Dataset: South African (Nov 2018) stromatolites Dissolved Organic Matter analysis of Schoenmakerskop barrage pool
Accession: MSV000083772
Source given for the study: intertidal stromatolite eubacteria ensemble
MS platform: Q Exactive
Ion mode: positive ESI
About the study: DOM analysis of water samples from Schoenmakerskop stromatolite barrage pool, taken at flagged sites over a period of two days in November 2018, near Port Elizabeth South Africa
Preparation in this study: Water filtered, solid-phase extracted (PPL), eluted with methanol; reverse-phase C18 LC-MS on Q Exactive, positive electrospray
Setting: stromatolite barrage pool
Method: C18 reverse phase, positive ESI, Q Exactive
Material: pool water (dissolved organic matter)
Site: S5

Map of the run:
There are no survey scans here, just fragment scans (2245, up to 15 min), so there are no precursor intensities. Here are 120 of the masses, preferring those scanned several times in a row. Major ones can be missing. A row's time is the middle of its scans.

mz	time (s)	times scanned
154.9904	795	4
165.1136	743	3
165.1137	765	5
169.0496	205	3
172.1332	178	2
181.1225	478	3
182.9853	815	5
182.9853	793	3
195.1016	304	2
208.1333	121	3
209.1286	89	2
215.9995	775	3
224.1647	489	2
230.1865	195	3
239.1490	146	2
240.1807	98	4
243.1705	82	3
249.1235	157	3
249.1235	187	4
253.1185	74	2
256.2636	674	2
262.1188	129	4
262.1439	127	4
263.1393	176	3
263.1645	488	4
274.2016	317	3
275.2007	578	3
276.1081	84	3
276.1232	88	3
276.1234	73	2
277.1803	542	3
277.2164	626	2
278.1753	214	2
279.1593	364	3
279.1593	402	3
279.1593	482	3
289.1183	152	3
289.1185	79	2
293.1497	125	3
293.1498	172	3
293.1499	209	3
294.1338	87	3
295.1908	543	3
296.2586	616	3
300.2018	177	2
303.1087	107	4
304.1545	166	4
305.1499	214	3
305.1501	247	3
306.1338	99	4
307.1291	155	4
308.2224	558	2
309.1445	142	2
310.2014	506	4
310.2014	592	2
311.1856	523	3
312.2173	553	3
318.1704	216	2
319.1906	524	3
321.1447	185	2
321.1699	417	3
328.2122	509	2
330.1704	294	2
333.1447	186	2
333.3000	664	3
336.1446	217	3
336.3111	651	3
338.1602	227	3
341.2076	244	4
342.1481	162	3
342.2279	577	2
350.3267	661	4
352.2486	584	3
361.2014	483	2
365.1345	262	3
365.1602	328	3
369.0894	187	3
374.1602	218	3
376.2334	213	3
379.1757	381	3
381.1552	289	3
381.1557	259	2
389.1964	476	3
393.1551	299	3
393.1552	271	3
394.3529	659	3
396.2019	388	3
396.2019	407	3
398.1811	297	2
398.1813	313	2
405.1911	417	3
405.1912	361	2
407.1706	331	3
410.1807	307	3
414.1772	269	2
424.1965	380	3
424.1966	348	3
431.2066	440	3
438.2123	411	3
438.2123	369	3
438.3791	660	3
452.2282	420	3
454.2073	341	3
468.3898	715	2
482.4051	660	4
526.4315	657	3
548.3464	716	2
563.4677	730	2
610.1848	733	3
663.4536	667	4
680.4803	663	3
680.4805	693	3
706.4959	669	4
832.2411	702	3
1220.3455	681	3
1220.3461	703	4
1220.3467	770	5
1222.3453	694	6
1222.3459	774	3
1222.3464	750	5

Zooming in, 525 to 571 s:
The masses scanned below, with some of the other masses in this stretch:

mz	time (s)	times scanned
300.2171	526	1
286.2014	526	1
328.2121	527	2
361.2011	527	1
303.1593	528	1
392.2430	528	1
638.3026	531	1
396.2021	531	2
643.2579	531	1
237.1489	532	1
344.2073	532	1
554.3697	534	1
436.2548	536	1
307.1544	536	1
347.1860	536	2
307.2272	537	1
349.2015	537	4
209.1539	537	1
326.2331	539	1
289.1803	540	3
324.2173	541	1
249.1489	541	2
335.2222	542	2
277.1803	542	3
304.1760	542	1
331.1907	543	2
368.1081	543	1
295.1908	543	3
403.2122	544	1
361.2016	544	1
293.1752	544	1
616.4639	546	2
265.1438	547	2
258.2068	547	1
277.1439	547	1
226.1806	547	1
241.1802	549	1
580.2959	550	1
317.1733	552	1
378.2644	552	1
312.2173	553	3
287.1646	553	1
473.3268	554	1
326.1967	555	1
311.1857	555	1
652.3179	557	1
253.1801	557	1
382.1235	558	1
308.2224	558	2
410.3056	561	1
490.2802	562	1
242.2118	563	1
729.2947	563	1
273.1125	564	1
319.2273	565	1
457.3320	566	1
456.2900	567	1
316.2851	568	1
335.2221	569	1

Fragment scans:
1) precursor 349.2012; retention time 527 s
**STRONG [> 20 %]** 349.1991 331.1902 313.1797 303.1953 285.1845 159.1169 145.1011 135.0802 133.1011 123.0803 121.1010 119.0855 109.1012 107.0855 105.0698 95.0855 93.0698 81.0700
Likely formula C20H28O5 ([M+H]+, ion C20H29O5+).
Peak assignments:
81.0700: C6H9+
93.0698: C7H9+
95.0855: C7H11+
105.0698: C8H9+
107.0855: C8H11+
109.1012: C8H13+
119.0855: C9H11+
145.1011: C11H13+
159.1169: C12H15+
285.1845: C19H25O2+
303.1953: C19H27O3+
313.1797: C20H25O3+
331.1902: C20H27O4+
349.1991: C20H29O5+ precursor

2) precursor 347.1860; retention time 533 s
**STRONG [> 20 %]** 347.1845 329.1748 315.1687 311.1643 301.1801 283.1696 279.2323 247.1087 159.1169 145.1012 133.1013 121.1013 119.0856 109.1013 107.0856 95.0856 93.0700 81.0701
Ion formula C20H27O5+; adduct and structure open.
Peak assignments:
81.0701: C6H9+
93.0700: C7H9+
95.0856: C7H11+
107.0856: C8H11+
109.1013: C8H13+
119.0856: C9H11+
145.1012: C11H13+
159.1169: C12H15+
283.1696: C19H23O2+
301.1801: C19H25O3+
311.1643: C20H23O3+
329.1748: C20H25O4+
347.1845: C20H27O5+ precursor

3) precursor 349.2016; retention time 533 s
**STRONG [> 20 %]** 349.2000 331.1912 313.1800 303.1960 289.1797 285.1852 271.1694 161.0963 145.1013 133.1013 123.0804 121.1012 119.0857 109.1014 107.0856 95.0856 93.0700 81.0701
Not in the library, but it fragments like 3,8,12,16-tetramethyl-7,18-dioxatricyclo[13.3.0.06,8]octadeca-2,11,15-trien-17-one (CC1=CCCC2(C)OC2CCC(C)=CC2OC(=O)C(C)=C2CC1) offset by +31.9898 = +O2. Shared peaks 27, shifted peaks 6. So [M+H]+ of C20H28O5. Treat the relationship as a lead only.
Peak assignments:
81.0701: C6H9+
93.0700: C7H9+
95.0856: C7H11+
107.0856: C8H11+
109.1014: C8H13+
119.0857: C9H11+
145.1013: C11H13+
161.0963: C11H13O+
285.1852: C19H25O2+
289.1797: C18H25O3+
303.1960: C19H27O3+
313.1800: C20H25O3+
331.1912: C20H27O4+
349.2000: C20H29O5+ precursor

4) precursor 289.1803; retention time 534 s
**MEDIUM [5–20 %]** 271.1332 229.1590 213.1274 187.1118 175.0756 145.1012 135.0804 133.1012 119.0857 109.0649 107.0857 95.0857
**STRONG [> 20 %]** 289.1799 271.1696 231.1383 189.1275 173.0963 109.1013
Ion formula C18H25O3+; adduct and structure open.
Peak assignments:
95.0857: C7H11+
107.0857: C8H11+
109.0649: C7H9O+
109.1013: C8H13+
119.0857: C9H11+
145.1012: C11H13+
173.0963: C12H13O+
175.0756: C11H11O2+
187.1118: C13H15O+
189.1275: C13H17O+
213.1274: C15H17O+
229.1590: C16H21O+
231.1383: C15H19O2+
271.1696: C18H23O2+
289.1799: C18H25O3+ precursor

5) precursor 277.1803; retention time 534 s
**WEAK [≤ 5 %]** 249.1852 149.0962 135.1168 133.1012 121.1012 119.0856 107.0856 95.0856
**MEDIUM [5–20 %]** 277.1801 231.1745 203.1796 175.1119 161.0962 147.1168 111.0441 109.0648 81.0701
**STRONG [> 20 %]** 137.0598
Ion formula C17H25O3+; adduct and structure open.
Peak assignments:
81.0701: C6H9+
95.0856: C7H11+
107.0856: C8H11+
109.0648: C7H9O+
111.0441: C6H7O2+
135.1168: C10H15+
137.0598: C8H9O2+
147.1168: C11H15+
161.0962: C11H13O+
175.1119: C12H15O+
203.1796: C15H23+
231.1745: C16H23O+
277.1801: C17H25O3+ precursor

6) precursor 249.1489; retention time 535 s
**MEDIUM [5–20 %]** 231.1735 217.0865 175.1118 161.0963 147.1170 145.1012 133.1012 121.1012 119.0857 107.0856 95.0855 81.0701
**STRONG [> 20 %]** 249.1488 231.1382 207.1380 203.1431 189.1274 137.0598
Likely formula C15H20O3 ([M+H]+, ion C15H21O3+).
Peak assignments:
81.0701: C6H9+
95.0855: C7H11+
107.0856: C8H11+
119.0857: C9H11+
137.0598: C8H9O2+
145.1012: C11H13+
147.1170: C11H15+
161.0963: C11H13O+
175.1118: C12H15O+
189.1274: C13H17O+
203.1431: C14H19O+
207.1380: C13H19O2+
231.1382: C15H19O2+
249.1488: C15H21O3+ precursor

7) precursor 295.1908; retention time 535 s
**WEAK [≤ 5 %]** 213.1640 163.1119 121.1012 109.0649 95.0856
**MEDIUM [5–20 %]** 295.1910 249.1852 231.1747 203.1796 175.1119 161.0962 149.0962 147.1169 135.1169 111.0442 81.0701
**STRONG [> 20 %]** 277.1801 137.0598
Ion formula C17H27O4+; adduct and structure open.
Peak assignments:
81.0701: C6H9+
95.0856: C7H11+
109.0649: C7H9O+
111.0442: C6H7O2+
135.1169: C10H15+
137.0598: C8H9O2+
147.1169: C11H15+
149.0962: C10H13O+
161.0962: C11H13O+
175.1119: C12H15O+
203.1796: C15H23+
231.1747: C16H23O+
249.1852: C16H25O2+
277.1801: C17H25O3+
295.1910: C17H27O4+ precursor

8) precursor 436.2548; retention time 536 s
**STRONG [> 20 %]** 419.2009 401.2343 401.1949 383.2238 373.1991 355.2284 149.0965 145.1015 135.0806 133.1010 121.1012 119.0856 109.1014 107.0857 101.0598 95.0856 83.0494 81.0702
Likely formula C20H34O9 ([M+NH4]+, ion C20H38NO9+). A better scan would help confirm this.
Peak assignments:
81.0702: C6H9+
83.0494: C5H7O+
95.0856: C7H11+
101.0598: C5H9O2+
107.0857: C8H11+
109.1014: C8H13+
119.0856: C9H11+
145.1015: C11H13+
149.0965: C10H13O+

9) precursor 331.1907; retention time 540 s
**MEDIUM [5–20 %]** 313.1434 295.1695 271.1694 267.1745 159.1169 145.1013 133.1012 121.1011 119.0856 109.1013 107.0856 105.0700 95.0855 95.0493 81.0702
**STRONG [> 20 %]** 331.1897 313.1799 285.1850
Ion formula C20H27O4+; adduct and structure open.
Peak assignments:
81.0702: C6H9+
95.0493: C6H7O+
95.0855: C7H11+
105.0700: C8H9+
107.0856: C8H11+
109.1013: C8H13+
119.0856: C9H11+
145.1013: C11H13+
159.1169: C12H15+
267.1745: C19H23O+
271.1694: C18H23O2+
285.1850: C19H25O2+
295.1695: C20H23O2+
313.1799: C20H25O3+
331.1897: C20H27O4+ precursor

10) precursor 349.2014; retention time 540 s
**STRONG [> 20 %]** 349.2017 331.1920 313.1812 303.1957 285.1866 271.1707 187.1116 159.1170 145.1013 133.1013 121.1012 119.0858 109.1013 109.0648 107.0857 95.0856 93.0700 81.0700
Likely formula C20H28O5 ([M+H]+, ion C20H29O5+).
Peak assignments:
81.0700: C6H9+
93.0700: C7H9+
95.0856: C7H11+
107.0857: C8H11+
109.0648: C7H9O+
109.1013: C8H13+
119.0858: C9H11+
145.1013: C11H13+
159.1170: C12H15+
187.1116: C13H15O+
303.1957: C19H27O3+
349.2017: C20H29O5+ precursor

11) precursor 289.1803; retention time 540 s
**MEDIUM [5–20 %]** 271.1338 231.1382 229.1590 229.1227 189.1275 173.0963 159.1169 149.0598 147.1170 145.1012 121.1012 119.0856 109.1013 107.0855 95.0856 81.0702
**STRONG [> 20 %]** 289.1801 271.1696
Ion formula C18H25O3+; adduct and structure open.
Peak assignments:
81.0702: C6H9+
95.0856: C7H11+
107.0855: C8H11+
109.1013: C8H13+
119.0856: C9H11+
145.1012: C11H13+
147.1170: C11H15+
149.0598: C9H9O2+
159.1169: C12H15+
173.0963: C12H13O+
189.1275: C13H17O+
229.1227: C15H17O2+
229.1590: C16H21O+
231.1382: C15H19O2+
271.1696: C18H23O2+
289.1801: C18H25O3+ precursor

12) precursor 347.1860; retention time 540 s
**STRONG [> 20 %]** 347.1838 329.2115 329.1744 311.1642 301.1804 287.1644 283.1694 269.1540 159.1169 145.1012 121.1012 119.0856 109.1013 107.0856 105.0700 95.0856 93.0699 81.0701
Ion formula C20H27O5+; adduct and structure open.
Peak assignments:
81.0701: C6H9+
93.0699: C7H9+
95.0856: C7H11+
105.0700: C8H9+
107.0856: C8H11+
109.1013: C8H13+
119.0856: C9H11+
145.1012: C11H13+
159.1169: C12H15+
269.1540: C18H21O2+
283.1694: C19H23O2+
287.1644: C18H23O3+
301.1804: C19H25O3+
311.1642: C20H23O3+
329.1744: C20H25O4+
347.1838: C20H27O5+ precursor

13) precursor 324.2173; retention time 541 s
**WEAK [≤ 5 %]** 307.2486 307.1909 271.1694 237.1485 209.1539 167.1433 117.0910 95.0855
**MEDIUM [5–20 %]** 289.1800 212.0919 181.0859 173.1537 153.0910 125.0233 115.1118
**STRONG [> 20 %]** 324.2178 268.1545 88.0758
Ion formula C18H30NO4+; adduct and structure open.
Peak assignments:
88.0758: C4H10NO+
115.1118: C7H15O+
125.0233: C6H5O3+
153.0910: C9H13O2+
173.1537: C10H21O2+
181.0859: C10H13O3+
212.0919: C10H14NO4+
237.1485: C14H21O3+
268.1545: C14H22NO4+
289.1800: C18H25O3+
324.2178: C18H30NO4+ precursor

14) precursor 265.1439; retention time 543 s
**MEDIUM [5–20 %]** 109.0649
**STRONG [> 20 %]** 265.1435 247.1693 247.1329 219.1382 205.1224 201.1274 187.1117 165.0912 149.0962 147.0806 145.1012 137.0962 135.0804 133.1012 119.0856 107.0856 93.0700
Ion formula C15H21O4+; adduct and structure open.
Peak assignments:
93.0700: C7H9+
107.0856: C8H11+
109.0649: C7H9O+
119.0856: C9H11+
137.0962: C9H13O+
145.1012: C11H13+
147.0806: C10H11O+
149.0962: C10H13O+
165.0912: C10H13O2+
187.1117: C13H15O+
201.1274: C14H17O+
205.1224: C13H17O2+
219.1382: C14H19O2+
247.1329: C15H19O3+
265.1435: C15H21O4+ precursor

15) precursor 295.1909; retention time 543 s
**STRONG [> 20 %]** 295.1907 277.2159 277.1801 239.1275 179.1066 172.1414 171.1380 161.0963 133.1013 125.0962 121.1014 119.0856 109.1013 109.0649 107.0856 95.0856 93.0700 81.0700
Ion formula C17H27O4+; adduct and structure open.
Peak assignments:
81.0700: C6H9+
93.0700: C7H9+
95.0856: C7H11+
107.0856: C8H11+
109.0649: C7H9O+
109.1013: C8H13+
119.0856: C9H11+
125.0962: C8H13O+
161.0963: C11H13O+
171.1380: C10H19O2+
179.1066: C11H15O2+
239.1275: C13H19O4+
277.1801: C17H25O3+
295.1907: C17H27O4+ precursor

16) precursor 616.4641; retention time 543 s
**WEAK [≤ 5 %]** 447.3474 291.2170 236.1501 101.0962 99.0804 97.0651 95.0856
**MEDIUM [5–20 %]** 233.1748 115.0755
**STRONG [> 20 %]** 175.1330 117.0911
[M+NH4]+ of C30H62O11: PPG (10), CC(O)COC(C)COC(C)COC(C)COC(C)COC(C)COC(C)COC(C)COC(C)COC(C)CO, or an isomer much like it.
Ranked candidates for C30H62O11 [M+NH4]+:
48% PPG (10), CC(O)COC(C)COC(C)COC(C)COC(C)COC(C)COC(C)COC(C)COC(C)COC(C)CO
10% CC(O)COC(C)COC(C)COC(C)COC(C)COCC(C)OCC(C)OCC(C)OCC(C)OCC(C)O
42% none of these
Peak assignments:
99.0804: C6H11O+
101.0962: C6H13O+
115.0755: C6H11O2+
117.0911: C6H13O2+
175.1330: C9H19O3+
233.1748: C12H25O4+

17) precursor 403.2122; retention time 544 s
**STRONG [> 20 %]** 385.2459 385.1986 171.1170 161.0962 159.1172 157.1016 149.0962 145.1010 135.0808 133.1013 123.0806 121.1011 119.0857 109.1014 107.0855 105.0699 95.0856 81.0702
Ion formula C23H31O6+; adduct and structure open.
Peak assignments:
81.0702: C6H9+
95.0856: C7H11+
105.0699: C8H9+
107.0855: C8H11+
109.1014: C8H13+
119.0857: C9H11+
145.1010: C11H13+
149.0962: C10H13O+
157.1016: C12H13+
159.1172: C12H15+
161.0962: C11H13O+
171.1170: C13H15+

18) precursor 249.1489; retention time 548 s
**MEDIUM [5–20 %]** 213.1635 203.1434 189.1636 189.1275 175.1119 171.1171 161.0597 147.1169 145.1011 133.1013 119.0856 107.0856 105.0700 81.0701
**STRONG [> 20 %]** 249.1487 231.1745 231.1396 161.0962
Likely formula C15H20O3 ([M+H]+, ion C15H21O3+). Likely class: Prenol lipids.
Peak assignments:
81.0701: C6H9+
105.0700: C8H9+
107.0856: C8H11+
119.0856: C9H11+
145.1011: C11H13+
147.1169: C11H15+
161.0597: C10H9O2+
161.0962: C11H13O+
171.1171: C13H15+
175.1119: C12H15O+
189.1275: C13H17O+
203.1434: C14H19O+
249.1487: C15H21O3+ precursor

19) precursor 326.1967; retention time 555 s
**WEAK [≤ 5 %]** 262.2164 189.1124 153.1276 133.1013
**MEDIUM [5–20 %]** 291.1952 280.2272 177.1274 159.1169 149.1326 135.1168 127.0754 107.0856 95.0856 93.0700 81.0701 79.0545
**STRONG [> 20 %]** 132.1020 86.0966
Ion formula probably C17H28NO5+.
Peak assignments:
79.0545: C6H7+
81.0701: C6H9+
86.0966: C5H12N+
93.0700: C7H9+
95.0856: C7H11+
107.0856: C8H11+
127.0754: C7H11O2+
132.1020: C6H14NO2+
135.1168: C10H15+
149.1326: C11H17+
153.1276: C10H17O+
159.1169: C12H15+
177.1274: C12H17O+
189.1124: C9H17O4+

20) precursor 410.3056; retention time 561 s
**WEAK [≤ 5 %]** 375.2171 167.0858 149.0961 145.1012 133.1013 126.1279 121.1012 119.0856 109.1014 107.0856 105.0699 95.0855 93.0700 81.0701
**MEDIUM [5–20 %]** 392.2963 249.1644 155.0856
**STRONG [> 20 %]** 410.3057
Likely formula C27H39NO2 ([M+H]+, ion C27H40NO2+). Likely class: Steroids and steroid derivatives.
Peak assignments:
81.0701: C6H9+
93.0700: C7H9+
95.0855: C7H11+
105.0699: C8H9+
107.0856: C8H11+
109.1014: C8H13+
119.0856: C9H11+
126.1279: C8H16N+
145.1012: C11H13+
149.0961: C10H13O+
155.0856: C12H11+
167.0858: C13H11+
249.1644: C19H21+
410.3057: C27H40NO2+ precursor

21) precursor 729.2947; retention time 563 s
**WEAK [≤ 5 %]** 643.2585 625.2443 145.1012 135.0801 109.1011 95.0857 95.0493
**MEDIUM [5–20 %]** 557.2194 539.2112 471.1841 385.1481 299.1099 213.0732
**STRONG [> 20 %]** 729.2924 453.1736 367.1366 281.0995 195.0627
Likely formula C32H50O17 ([M+Na]+, ion C32H50NaO17+). Likely class: Carboxylic acids and derivatives.
Ranked candidates for C32H50O17 [M+Na]+:
21% CC(O)CC(=O)OC(C)CC(=O)OC(C)CC(=O)OC(C)CC(=O)OC(C)CC(=O)OC(C)CC(=O)OC(C)CC(=O)OC(C)CC(=O)O (in silico)
7% CCC(O)C(=O)OC(CC)C(=O)OC(CC)C(=O)OC(CC)C(=O)OC(CC)C(=O)OC(CC)C(=O)OC(CC)C(=O)OC(CC)C(=O)O
72% none of these
Peak assignments:
95.0493: C6H7O+
95.0857: C7H11+
109.1011: C8H13+
145.1012: C11H13+
195.0627: C8H12NaO4+
213.0732: C8H14NaO5+
281.0995: C12H18NaO6+
299.1099: C12H20NaO7+
367.1366: C16H24NaO8+
453.1736: C20H30NaO10+
471.1841: C20H32NaO11+
557.2194: C24H38NaO13+
729.2924: C32H50NaO17+ precursor

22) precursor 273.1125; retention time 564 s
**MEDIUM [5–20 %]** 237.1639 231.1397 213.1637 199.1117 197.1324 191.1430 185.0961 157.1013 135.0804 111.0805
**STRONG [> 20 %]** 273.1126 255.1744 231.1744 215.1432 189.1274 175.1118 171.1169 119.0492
Ion formula C16H17O4+; adduct and structure open.
Peak assignments:
111.0805: C7H11O+
119.0492: C8H7O+
157.1013: C12H13+
171.1169: C13H15+
175.1118: C12H15O+
185.0961: C13H13O+
189.1274: C13H17O+
199.1117: C14H15O+
273.1126: C16H17O4+ precursor

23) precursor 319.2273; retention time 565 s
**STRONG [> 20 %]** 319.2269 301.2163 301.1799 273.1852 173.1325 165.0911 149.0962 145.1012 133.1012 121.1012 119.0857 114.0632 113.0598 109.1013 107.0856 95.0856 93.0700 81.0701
Ion formula C20H31O3+; adduct and structure open.
Peak assignments:
81.0701: C6H9+
93.0700: C7H9+
95.0856: C7H11+
107.0856: C8H11+
109.1013: C8H13+
113.0598: C6H9O2+
119.0857: C9H11+
145.1012: C11H13+
149.0962: C10H13O+
165.0911: C10H13O2+
173.1325: C13H17+
273.1852: C18H25O2+
301.2163: C20H29O2+
319.2269: C20H31O3+ precursor

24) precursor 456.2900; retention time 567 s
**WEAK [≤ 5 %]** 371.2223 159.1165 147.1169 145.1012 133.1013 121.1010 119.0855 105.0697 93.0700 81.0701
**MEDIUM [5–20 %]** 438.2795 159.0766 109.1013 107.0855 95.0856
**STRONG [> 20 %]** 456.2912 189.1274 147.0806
Ion formula C31H38NO2+; adduct and structure open.
Peak assignments:
81.0701: C6H9+
93.0700: C7H9+
95.0856: C7H11+
107.0855: C8H11+
109.1013: C8H13+
147.0806: C10H11O+
189.1274: C13H17O+
438.2795: C31H36NO+
456.2912: C31H38NO2+ precursor

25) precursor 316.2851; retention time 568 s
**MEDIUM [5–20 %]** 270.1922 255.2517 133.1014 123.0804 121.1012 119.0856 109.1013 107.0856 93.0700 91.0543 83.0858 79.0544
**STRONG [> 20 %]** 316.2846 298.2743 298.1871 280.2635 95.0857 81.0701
Ion formula C18H38NO3+; adduct and structure open.
Peak assignments:
79.0544: C6H7+
81.0701: C6H9+
83.0858: C6H11+
91.0543: C7H7+
93.0700: C7H9+
95.0857: C7H11+
107.0856: C8H11+
109.1013: C8H13+
119.0856: C9H11+
280.2635: C18H34NO+
298.2743: C18H36NO2+
316.2846: C18H38NO3+ precursor

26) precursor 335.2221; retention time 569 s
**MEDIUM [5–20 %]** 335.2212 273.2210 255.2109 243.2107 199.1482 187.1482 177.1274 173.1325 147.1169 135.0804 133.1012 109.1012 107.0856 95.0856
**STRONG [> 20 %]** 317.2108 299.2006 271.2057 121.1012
Ion formula C20H31O4+; adduct and structure open.
Peak assignments:
95.0856: C7H11+
107.0856: C8H11+
109.1012: C8H13+
147.1169: C11H15+
173.1325: C13H17+
177.1274: C12H17O+
187.1482: C14H19+
199.1482: C15H19+
243.2107: C18H27+
255.2109: C19H27+
271.2057: C19H27O+
273.2210: C19H29O+
299.2006: C20H27O2+
317.2108: C20H29O3+
335.2212: C20H31O4+ precursor

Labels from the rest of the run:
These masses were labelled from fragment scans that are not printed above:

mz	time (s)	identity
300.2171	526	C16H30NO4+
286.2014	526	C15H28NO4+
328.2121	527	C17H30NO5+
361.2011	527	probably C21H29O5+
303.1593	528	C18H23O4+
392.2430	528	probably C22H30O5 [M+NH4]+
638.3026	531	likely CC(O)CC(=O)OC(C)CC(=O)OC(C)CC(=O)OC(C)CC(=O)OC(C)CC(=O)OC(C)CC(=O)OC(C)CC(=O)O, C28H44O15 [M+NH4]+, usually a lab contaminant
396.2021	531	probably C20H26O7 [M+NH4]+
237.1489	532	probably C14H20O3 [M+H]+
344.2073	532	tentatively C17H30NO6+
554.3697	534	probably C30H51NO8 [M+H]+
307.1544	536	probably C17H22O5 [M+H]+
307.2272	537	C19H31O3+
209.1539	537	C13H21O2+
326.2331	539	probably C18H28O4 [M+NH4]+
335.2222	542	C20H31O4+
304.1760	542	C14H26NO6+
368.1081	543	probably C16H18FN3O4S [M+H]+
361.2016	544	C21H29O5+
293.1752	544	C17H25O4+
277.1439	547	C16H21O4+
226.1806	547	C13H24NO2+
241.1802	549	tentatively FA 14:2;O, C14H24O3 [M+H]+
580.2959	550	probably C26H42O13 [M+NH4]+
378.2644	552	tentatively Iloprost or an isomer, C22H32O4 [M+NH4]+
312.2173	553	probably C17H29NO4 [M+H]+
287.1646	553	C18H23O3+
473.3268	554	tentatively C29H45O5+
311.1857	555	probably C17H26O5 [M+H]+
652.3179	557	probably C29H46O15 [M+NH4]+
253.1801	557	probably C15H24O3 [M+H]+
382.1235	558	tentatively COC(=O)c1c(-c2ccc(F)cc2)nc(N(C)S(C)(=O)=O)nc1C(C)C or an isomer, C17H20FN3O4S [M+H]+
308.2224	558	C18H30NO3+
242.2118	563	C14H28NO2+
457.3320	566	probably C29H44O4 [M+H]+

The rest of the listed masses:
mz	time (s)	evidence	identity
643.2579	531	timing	probably [M+Na]+ of the molecule that gives 638.3026 (C28H44O15), usually a lab contaminant
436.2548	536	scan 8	probably C20H34O9 [M+NH4]+
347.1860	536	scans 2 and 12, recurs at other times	C20H27O5+ (perhaps background, or a peak's tail)
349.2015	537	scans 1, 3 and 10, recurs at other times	probably C20H28O5 [M+H]+ (perhaps background, or a peak's tail)
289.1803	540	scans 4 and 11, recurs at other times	C18H25O3+ (perhaps background, or a peak's tail)
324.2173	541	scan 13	C18H30NO4+
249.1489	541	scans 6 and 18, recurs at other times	probably C15H20O3 [M+H]+ (perhaps background, or a peak's tail)
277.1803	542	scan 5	C17H25O3+
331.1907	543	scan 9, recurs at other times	C20H27O4+ (perhaps background, or a peak's tail)
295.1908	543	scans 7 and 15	C17H27O4+
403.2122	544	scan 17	C23H31O6+
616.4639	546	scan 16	PPG (10) or an isomer, C30H62O11 [M+NH4]+, usually a lab contaminant
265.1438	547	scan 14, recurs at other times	C15H21O4+ (perhaps background, or a peak's tail)
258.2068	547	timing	probably [M+NH4]+ of the molecule that gives 241.1802 (tentatively FA 14:2;O)
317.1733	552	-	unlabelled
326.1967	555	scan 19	tentatively C17H28NO5+
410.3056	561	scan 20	probably C27H39NO2 [M+H]+
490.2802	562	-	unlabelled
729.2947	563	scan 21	probably C32H50O17 [M+Na]+
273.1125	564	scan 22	C16H17O4+
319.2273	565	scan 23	C20H31O3+
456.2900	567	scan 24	C31H38NO2+
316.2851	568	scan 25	C18H38NO3+
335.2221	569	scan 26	C20H31O4+

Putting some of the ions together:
- At 531 s, 2 masses probably come from one molecule, likely CC(O)CC(=O)OC(C)CC(=O)OC(C)CC(=O)OC(C)CC(=O)OC(C)CC(=O)OC(C)CC(=O)OC(C)CC(=O)O (C28H44O15), usually a lab contaminant: 638.3026 [M+NH4]+ and 643.2579 [M+Na]+.
- At 549 s, 2 masses probably come from one molecule, tentatively FA 14:2;O (C14H24O3): 241.1802 [M+H]+ and 258.2068 [M+NH4]+.